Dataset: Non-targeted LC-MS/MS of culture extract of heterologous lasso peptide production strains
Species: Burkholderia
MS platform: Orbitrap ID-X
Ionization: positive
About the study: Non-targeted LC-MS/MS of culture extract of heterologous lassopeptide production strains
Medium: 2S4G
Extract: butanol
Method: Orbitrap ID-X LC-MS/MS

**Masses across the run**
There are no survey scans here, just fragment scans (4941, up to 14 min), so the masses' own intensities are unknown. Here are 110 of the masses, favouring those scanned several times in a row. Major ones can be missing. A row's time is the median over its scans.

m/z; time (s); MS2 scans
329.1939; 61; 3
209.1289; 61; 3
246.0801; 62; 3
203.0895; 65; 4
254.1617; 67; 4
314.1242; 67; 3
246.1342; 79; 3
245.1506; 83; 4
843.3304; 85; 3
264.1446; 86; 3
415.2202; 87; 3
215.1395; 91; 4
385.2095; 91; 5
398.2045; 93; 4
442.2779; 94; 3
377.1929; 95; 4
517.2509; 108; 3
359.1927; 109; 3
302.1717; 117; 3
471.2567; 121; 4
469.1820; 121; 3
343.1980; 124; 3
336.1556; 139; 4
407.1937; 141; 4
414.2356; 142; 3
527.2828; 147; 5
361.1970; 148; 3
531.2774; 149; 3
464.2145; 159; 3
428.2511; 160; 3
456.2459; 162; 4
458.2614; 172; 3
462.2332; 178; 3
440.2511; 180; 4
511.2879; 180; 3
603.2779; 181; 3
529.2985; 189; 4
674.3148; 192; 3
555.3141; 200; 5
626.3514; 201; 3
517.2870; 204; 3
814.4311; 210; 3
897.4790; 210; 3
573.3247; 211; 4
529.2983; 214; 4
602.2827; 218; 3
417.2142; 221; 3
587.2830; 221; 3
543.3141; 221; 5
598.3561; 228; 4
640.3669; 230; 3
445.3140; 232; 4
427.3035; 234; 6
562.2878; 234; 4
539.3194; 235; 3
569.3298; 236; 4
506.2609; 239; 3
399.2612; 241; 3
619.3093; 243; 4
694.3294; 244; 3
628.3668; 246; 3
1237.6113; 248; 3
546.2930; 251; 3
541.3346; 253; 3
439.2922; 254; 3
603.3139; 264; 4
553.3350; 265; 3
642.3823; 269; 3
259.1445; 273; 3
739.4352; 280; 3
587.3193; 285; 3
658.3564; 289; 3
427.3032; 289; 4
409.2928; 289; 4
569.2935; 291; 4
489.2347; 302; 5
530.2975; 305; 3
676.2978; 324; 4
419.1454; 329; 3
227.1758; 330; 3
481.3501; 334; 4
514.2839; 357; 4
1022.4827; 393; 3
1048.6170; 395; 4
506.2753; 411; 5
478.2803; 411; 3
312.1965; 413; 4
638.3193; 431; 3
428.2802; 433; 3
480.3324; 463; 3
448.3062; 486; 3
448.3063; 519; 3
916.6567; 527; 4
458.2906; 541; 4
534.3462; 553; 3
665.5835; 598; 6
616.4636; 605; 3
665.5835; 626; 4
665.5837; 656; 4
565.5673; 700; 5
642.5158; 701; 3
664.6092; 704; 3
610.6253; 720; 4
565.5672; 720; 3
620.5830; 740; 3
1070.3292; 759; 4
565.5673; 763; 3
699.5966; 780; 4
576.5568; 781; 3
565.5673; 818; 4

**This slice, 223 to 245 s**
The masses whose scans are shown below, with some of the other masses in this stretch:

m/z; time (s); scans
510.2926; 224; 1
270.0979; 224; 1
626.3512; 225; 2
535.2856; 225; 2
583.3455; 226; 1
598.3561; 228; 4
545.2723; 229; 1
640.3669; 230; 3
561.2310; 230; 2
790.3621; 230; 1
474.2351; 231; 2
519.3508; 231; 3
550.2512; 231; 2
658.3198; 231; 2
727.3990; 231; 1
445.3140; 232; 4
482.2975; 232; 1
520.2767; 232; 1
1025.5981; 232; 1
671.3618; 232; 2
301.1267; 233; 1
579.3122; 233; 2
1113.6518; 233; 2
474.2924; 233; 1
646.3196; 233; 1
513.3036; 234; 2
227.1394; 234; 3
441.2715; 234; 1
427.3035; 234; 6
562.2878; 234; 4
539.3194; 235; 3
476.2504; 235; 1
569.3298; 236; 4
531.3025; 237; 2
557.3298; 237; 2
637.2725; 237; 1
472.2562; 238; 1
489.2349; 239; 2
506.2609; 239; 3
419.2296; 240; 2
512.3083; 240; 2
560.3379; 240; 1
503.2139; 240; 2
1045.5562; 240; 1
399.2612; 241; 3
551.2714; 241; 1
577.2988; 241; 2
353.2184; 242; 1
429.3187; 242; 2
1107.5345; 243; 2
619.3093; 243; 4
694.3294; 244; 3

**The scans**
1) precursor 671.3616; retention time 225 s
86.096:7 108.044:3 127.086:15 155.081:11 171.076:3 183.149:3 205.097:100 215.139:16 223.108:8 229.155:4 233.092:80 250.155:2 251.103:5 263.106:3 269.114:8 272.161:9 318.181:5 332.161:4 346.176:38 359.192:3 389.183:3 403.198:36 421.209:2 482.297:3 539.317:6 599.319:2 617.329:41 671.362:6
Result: Losses from the precursor: 3 H2O to 617.329. Small ions: 155.081 C7H11N2O2+, 127.086 C6H11N2O+, 86.096 C5H12N+.

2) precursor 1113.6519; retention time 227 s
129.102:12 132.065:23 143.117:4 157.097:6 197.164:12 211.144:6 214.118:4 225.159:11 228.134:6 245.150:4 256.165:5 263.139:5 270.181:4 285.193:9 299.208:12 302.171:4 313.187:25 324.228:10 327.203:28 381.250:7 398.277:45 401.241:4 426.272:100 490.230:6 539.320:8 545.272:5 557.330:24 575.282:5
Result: Likely formula C25H44N6O8 ([2M+H]+, ion C50H89N12O16+). Another ion of the same compound would help confirm this. (p = 0.73)

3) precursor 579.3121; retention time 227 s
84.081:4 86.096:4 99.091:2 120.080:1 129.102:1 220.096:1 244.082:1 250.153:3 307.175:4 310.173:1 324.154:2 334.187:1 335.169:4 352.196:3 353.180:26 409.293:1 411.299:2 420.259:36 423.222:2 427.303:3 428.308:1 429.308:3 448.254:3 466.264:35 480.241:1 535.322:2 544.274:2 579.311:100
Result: Comes out with scan 2, and the two masses fit one molecule, C25H44N6O8, as [2M+H]+ there and [M+Na]+ here. So this ion is probably C25H44N6NaO8+.

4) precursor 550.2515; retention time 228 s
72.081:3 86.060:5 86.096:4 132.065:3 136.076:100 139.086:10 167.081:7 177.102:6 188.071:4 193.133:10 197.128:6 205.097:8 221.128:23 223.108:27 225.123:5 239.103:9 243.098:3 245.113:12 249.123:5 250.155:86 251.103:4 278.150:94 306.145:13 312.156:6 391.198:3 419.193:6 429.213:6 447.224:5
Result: Likely formula C25H35N5O9 ([M+H]+, ion C25H36N5O9+). This scan alone may not settle the call. (p = 0.83)

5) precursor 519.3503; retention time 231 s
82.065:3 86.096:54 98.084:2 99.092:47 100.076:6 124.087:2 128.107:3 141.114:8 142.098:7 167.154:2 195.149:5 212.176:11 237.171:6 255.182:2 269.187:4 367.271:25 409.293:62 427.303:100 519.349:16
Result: Small ions: 142.098 C6H12N3O+, 141.114 C6H13N4+, 100.076 C5H10NO+, 99.092 C5H11N2+, 86.096 C5H12N+. Commonly read as 86.096 (leucine or isoleucine immonium), though other structures fit. Tentative formulas, best first: C23H47N6O7+ 0.45.

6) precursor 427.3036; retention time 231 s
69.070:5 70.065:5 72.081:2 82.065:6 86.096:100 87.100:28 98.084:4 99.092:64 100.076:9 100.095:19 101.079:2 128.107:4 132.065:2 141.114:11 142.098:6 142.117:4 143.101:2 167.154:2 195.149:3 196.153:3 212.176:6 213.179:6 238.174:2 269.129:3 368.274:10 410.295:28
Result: Fragment formulas: 99.092 C5H11N2+, 86.096 C5H12N+. Formula C20H38N6O4, ion [M+H]+. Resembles leupeptin (CC(=O)NC(CC(C)C)C(=O)NC(CC(C)C)C(=O)NC(C=O)CCCN=C(N)N) but not peak for peak; possibly an isomer.

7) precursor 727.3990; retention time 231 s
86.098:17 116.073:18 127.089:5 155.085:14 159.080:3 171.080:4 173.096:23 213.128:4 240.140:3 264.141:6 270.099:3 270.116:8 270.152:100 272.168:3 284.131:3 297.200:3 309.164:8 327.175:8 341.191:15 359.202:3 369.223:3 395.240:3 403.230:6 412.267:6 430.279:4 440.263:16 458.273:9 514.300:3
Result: Likely formula C32H54N8O11 ([M+H]+, ion C32H55N8O11+). This scan alone may not settle the call. (p = 0.82)

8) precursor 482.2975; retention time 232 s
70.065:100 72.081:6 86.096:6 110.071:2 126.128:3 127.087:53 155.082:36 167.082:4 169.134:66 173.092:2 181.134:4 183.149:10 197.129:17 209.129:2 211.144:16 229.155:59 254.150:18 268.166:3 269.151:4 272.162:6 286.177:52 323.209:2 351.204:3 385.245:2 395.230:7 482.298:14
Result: Fragment formulas: 169.134 C9H17N2O+, 70.065 C4H8N+. Likely formula C23H39N5O6 ([M+H]+, ion C23H40N5O6+). (p = 0.99) Class: Polypeptides.

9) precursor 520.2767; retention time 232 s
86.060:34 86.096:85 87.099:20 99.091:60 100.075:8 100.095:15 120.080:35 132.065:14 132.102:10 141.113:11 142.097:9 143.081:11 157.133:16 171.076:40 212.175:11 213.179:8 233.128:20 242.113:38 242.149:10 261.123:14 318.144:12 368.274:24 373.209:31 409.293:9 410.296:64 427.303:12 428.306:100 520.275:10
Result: Likely formula C25H37N5O7 ([M+H]+, ion C25H38N5O7+). This scan alone may not settle the call. (p = 0.73)

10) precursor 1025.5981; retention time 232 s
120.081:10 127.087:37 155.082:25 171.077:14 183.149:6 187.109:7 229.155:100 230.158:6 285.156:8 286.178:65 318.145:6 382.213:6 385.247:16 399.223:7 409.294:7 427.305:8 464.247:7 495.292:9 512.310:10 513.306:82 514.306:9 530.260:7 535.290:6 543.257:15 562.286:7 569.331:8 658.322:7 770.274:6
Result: Likely formula C23H40N6O7 ([2M+H]+, ion C46H81N12O14+). Another ion of the same compound would help confirm this. (p = 0.72)

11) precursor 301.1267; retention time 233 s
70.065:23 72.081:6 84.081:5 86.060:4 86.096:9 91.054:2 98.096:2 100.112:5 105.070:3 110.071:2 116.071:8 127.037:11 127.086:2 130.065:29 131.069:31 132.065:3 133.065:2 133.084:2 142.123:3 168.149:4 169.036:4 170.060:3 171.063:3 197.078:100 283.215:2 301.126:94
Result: Small ions: 130.065 C9H8N+, 116.071 C5H10NO2+, 86.096 C5H12N+, 72.081 C4H10N+, 70.065 C4H8N+. Commonly read as 130.065 (indole methylene), 70.065 (proline immonium), though other structures fit.

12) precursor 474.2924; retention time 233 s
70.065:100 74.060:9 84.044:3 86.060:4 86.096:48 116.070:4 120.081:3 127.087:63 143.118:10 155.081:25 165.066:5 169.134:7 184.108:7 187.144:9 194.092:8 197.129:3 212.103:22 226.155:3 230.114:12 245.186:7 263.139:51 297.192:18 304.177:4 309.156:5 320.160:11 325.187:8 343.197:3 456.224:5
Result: Fragments: 230.114 C9H16N3O4+, 212.103 C9H14N3O3+, 155.081 C7H11N2O2+, 127.087 C6H11N2O+, 86.096 C5H12N+, 70.065 C4H8N+. Tentative composition C21H40N5O7+. (p = 0.63)

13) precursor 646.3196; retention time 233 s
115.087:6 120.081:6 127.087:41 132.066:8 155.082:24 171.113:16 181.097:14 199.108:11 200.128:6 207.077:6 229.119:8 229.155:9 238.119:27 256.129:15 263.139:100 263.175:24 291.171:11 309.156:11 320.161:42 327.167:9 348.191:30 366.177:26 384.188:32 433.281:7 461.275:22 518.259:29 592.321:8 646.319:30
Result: Likely formula C30H43N7O9 ([M+H]+, ion C30H44N7O9+). (p = 0.95).
Possible structures for C30H43N7O9 [M+H]+ (probability):
  CC(N)C(=O)NCC(=O)N1CCCC1C(=O)NC(C(=O)NCC(=O)N1CCCC1C(=O)NC(Cc1ccccc1)C(=O)O)C(C)O (in silico) 11%
  other 89%

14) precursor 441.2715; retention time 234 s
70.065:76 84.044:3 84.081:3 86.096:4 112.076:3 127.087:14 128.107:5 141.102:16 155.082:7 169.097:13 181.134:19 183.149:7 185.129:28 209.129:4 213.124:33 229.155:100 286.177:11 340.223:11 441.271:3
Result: Fragment formulas: 229.155 C11H21N2O3+, 213.124 C10H17N2O3+, 185.129 C9H17N2O2+, 70.065 C4H8N+. Likely formula C21H36N4O6 ([M+H]+, ion C21H37N4O6+). (p = 0.97)

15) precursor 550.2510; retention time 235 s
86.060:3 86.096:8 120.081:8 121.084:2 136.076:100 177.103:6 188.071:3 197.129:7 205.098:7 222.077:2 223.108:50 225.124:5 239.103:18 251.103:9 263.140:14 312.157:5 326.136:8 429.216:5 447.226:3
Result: Fragments: 239.103 C11H15N2O4+, 223.108 C11H15N2O3+, 136.076 C8H10NO+. Likely formula C25H35N5O9 ([M+H]+, ion C25H36N5O9+). (p = 0.97).
Possible structures for C25H35N5O9 [M+H]+ (probability):
  CC(C)CC(NC(=O)C1CCC(=O)N1)C(=O)NC(CO)C(=O)NC(Cc1ccc(O)cc1)C(=O)NCC(=O)O (in silico) 12%
  CCC(C)C(NC(=O)C1CCC(=O)N1)C(=O)NC(CO)C(=O)NC(Cc1ccc(O)cc1)C(=O)NCC(=O)O (in silico) 4%
  other 84%

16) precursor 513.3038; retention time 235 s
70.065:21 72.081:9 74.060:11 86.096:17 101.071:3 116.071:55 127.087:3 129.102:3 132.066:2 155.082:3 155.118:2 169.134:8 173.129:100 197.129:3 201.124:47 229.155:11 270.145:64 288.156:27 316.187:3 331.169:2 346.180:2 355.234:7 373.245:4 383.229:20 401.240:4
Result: Appears at about the same time as scan 10, and together they fit one molecule, C23H40N6O7, as [2M+H]+ there and [M+H]+ here. That would make the ion C23H41N6O7+.

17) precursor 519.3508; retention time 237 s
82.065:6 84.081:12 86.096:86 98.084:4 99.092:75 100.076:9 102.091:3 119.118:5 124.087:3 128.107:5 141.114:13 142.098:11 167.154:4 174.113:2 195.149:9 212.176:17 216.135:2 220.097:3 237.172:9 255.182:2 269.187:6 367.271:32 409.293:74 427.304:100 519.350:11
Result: Small ions: 142.098 C6H12N3O+, 141.114 C6H13N4+, 99.092 C5H11N2+, 86.096 C5H12N+, 84.081 C5H10N+. Commonly read as 86.096 (leucine or isoleucine immonium), though other structures fit. Tentative formulas, best first: C23H47N6O7+ 0.45.

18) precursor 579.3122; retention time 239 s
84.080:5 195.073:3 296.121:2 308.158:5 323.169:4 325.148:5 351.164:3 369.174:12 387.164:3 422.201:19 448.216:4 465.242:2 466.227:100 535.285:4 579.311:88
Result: This mass peaks at the same time as that of scan 2, and the two masses fit one molecule, C25H44N6O8, as [2M+H]+ there and [M+Na]+ here. Without that clue: Not annotated.

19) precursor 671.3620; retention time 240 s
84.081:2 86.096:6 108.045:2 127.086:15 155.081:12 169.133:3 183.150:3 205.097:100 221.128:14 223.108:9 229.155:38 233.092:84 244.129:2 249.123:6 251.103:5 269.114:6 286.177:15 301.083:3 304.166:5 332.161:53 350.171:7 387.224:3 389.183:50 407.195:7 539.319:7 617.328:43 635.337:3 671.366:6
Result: Losses from the precursor: 3 H2O to 617.328. Small ions: 155.081 C7H11N2O2+, 127.086 C6H11N2O+, 86.096 C5H12N+.

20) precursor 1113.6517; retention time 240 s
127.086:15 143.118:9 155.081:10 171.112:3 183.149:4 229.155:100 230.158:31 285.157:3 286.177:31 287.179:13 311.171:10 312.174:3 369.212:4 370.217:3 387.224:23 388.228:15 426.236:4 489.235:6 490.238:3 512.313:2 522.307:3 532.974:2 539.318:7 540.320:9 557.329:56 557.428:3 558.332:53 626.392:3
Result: The ion at 557.329 would be the monomer if this is a proton-bound dimer. Small ions: 155.081 C7H11N2O2+, 143.118 C7H15N2O+, 127.086 C6H11N2O+.

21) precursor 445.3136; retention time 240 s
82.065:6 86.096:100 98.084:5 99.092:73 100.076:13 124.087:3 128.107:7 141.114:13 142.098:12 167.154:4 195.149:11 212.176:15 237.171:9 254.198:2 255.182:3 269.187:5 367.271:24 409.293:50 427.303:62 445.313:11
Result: Fragments: 427.303 C20H39N6O4+, 409.293 C20H37N6O3+, 367.271 C19H35N4O3+, 212.176 C11H22N3O+, 99.092 C5H11N2+, 86.096 C5H12N+. Likely formula C20H40N6O5 ([M+H]+, ion C20H41N6O5+). (p = 0.98) Class: Carboxylic acids and derivatives.

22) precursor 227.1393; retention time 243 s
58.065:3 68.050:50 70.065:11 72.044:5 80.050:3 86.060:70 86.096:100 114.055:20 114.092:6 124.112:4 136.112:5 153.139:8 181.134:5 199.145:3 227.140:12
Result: Characteristic ions: 86.096 leucine/isoleucine immonium, 70.065 pyrrolinium (proline/pyrrolidine immonium). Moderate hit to cyclo(L-Leu-L-4-Hyp), CC(C)CC1NC(=O)C2CC(O)CN2C1=O; C11H18N2O3 as [M+H]+. The formula is firmer than the structure.

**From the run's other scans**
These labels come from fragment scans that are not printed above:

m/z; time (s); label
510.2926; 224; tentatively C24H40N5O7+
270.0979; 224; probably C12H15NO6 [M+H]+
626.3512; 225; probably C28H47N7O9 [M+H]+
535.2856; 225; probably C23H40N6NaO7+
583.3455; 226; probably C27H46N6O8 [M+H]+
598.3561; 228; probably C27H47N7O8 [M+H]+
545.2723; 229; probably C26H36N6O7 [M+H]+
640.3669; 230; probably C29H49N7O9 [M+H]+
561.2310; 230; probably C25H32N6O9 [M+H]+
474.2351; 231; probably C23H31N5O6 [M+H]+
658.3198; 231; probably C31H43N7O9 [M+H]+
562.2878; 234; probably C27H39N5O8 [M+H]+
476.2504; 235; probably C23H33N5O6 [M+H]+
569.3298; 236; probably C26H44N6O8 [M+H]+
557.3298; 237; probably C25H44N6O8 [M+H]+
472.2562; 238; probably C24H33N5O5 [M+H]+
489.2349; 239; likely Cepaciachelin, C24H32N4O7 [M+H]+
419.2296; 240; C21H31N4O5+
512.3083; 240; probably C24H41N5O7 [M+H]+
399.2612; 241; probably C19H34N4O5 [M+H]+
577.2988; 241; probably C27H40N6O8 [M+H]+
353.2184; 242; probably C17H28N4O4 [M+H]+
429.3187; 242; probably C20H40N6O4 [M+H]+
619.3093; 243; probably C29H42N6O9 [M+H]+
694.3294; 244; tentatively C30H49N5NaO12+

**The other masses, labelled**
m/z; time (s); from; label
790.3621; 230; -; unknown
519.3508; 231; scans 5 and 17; unknown
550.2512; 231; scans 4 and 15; probably C25H35N5O9 [M+H]+
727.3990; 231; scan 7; probably C32H54N8O11 [M+H]+
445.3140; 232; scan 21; probably C20H40N6O5 [M+H]+
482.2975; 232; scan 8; probably C23H39N5O6 [M+H]+
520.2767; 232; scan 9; probably C25H37N5O7 [M+H]+
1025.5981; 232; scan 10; probably C23H40N6O7 [2M+H]+
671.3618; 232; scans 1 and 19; unknown
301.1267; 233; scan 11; unknown
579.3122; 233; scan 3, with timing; probably [M+Na]+ of the molecule that gives 557.3298 (C25H44N6O8)
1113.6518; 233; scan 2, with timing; probably [2M+H]+ of the molecule that gives 557.3298 (C25H44N6O8)
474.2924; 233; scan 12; tentatively C21H40N5O7+
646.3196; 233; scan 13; probably C30H43N7O9 [M+H]+
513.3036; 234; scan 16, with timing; probably [M+H]+ of the molecule that gives 1025.5981 (C23H40N6O7)
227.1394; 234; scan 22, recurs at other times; tentatively cyclo(L-Leu-L-4-Hyp) or an isomer, C11H18N2O3 [M+H]+ (perhaps background, or a peak's tail)
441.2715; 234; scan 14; probably C21H36N4O6 [M+H]+
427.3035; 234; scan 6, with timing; tentatively leupeptin or an isomer, C20H38N6O4 [M+H]+, though it may just be [M+H-H2O]+ of the molecule that gives 445.3140 (C20H40N6O5)
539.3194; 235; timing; probably [M+H-H2O]+ of the molecule that gives 557.3298 (C25H44N6O8)
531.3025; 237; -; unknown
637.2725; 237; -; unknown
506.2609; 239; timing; probably [M+NH4]+ of the molecule that gives 489.2349 (likely Cepaciachelin)
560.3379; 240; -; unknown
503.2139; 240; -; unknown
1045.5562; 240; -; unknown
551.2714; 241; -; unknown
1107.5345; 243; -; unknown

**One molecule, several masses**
- At 232 s, 2 masses probably come from one molecule, C23H40N6O7: 1025.5981 [2M+H]+ and 513.3036 [M+H]+.
- At 237 s, 4 masses probably come from one molecule, C25H44N6O8: 557.3298 [M+H]+, 579.3122 [M+Na]+, 539.3194 [M+H-H2O]+ and 1113.6518 [2M+H]+.
- At 239 s, 2 masses probably come from one molecule, likely Cepaciachelin (C24H32N4O7): 489.2349 [M+H]+ and 506.2609 [M+NH4]+.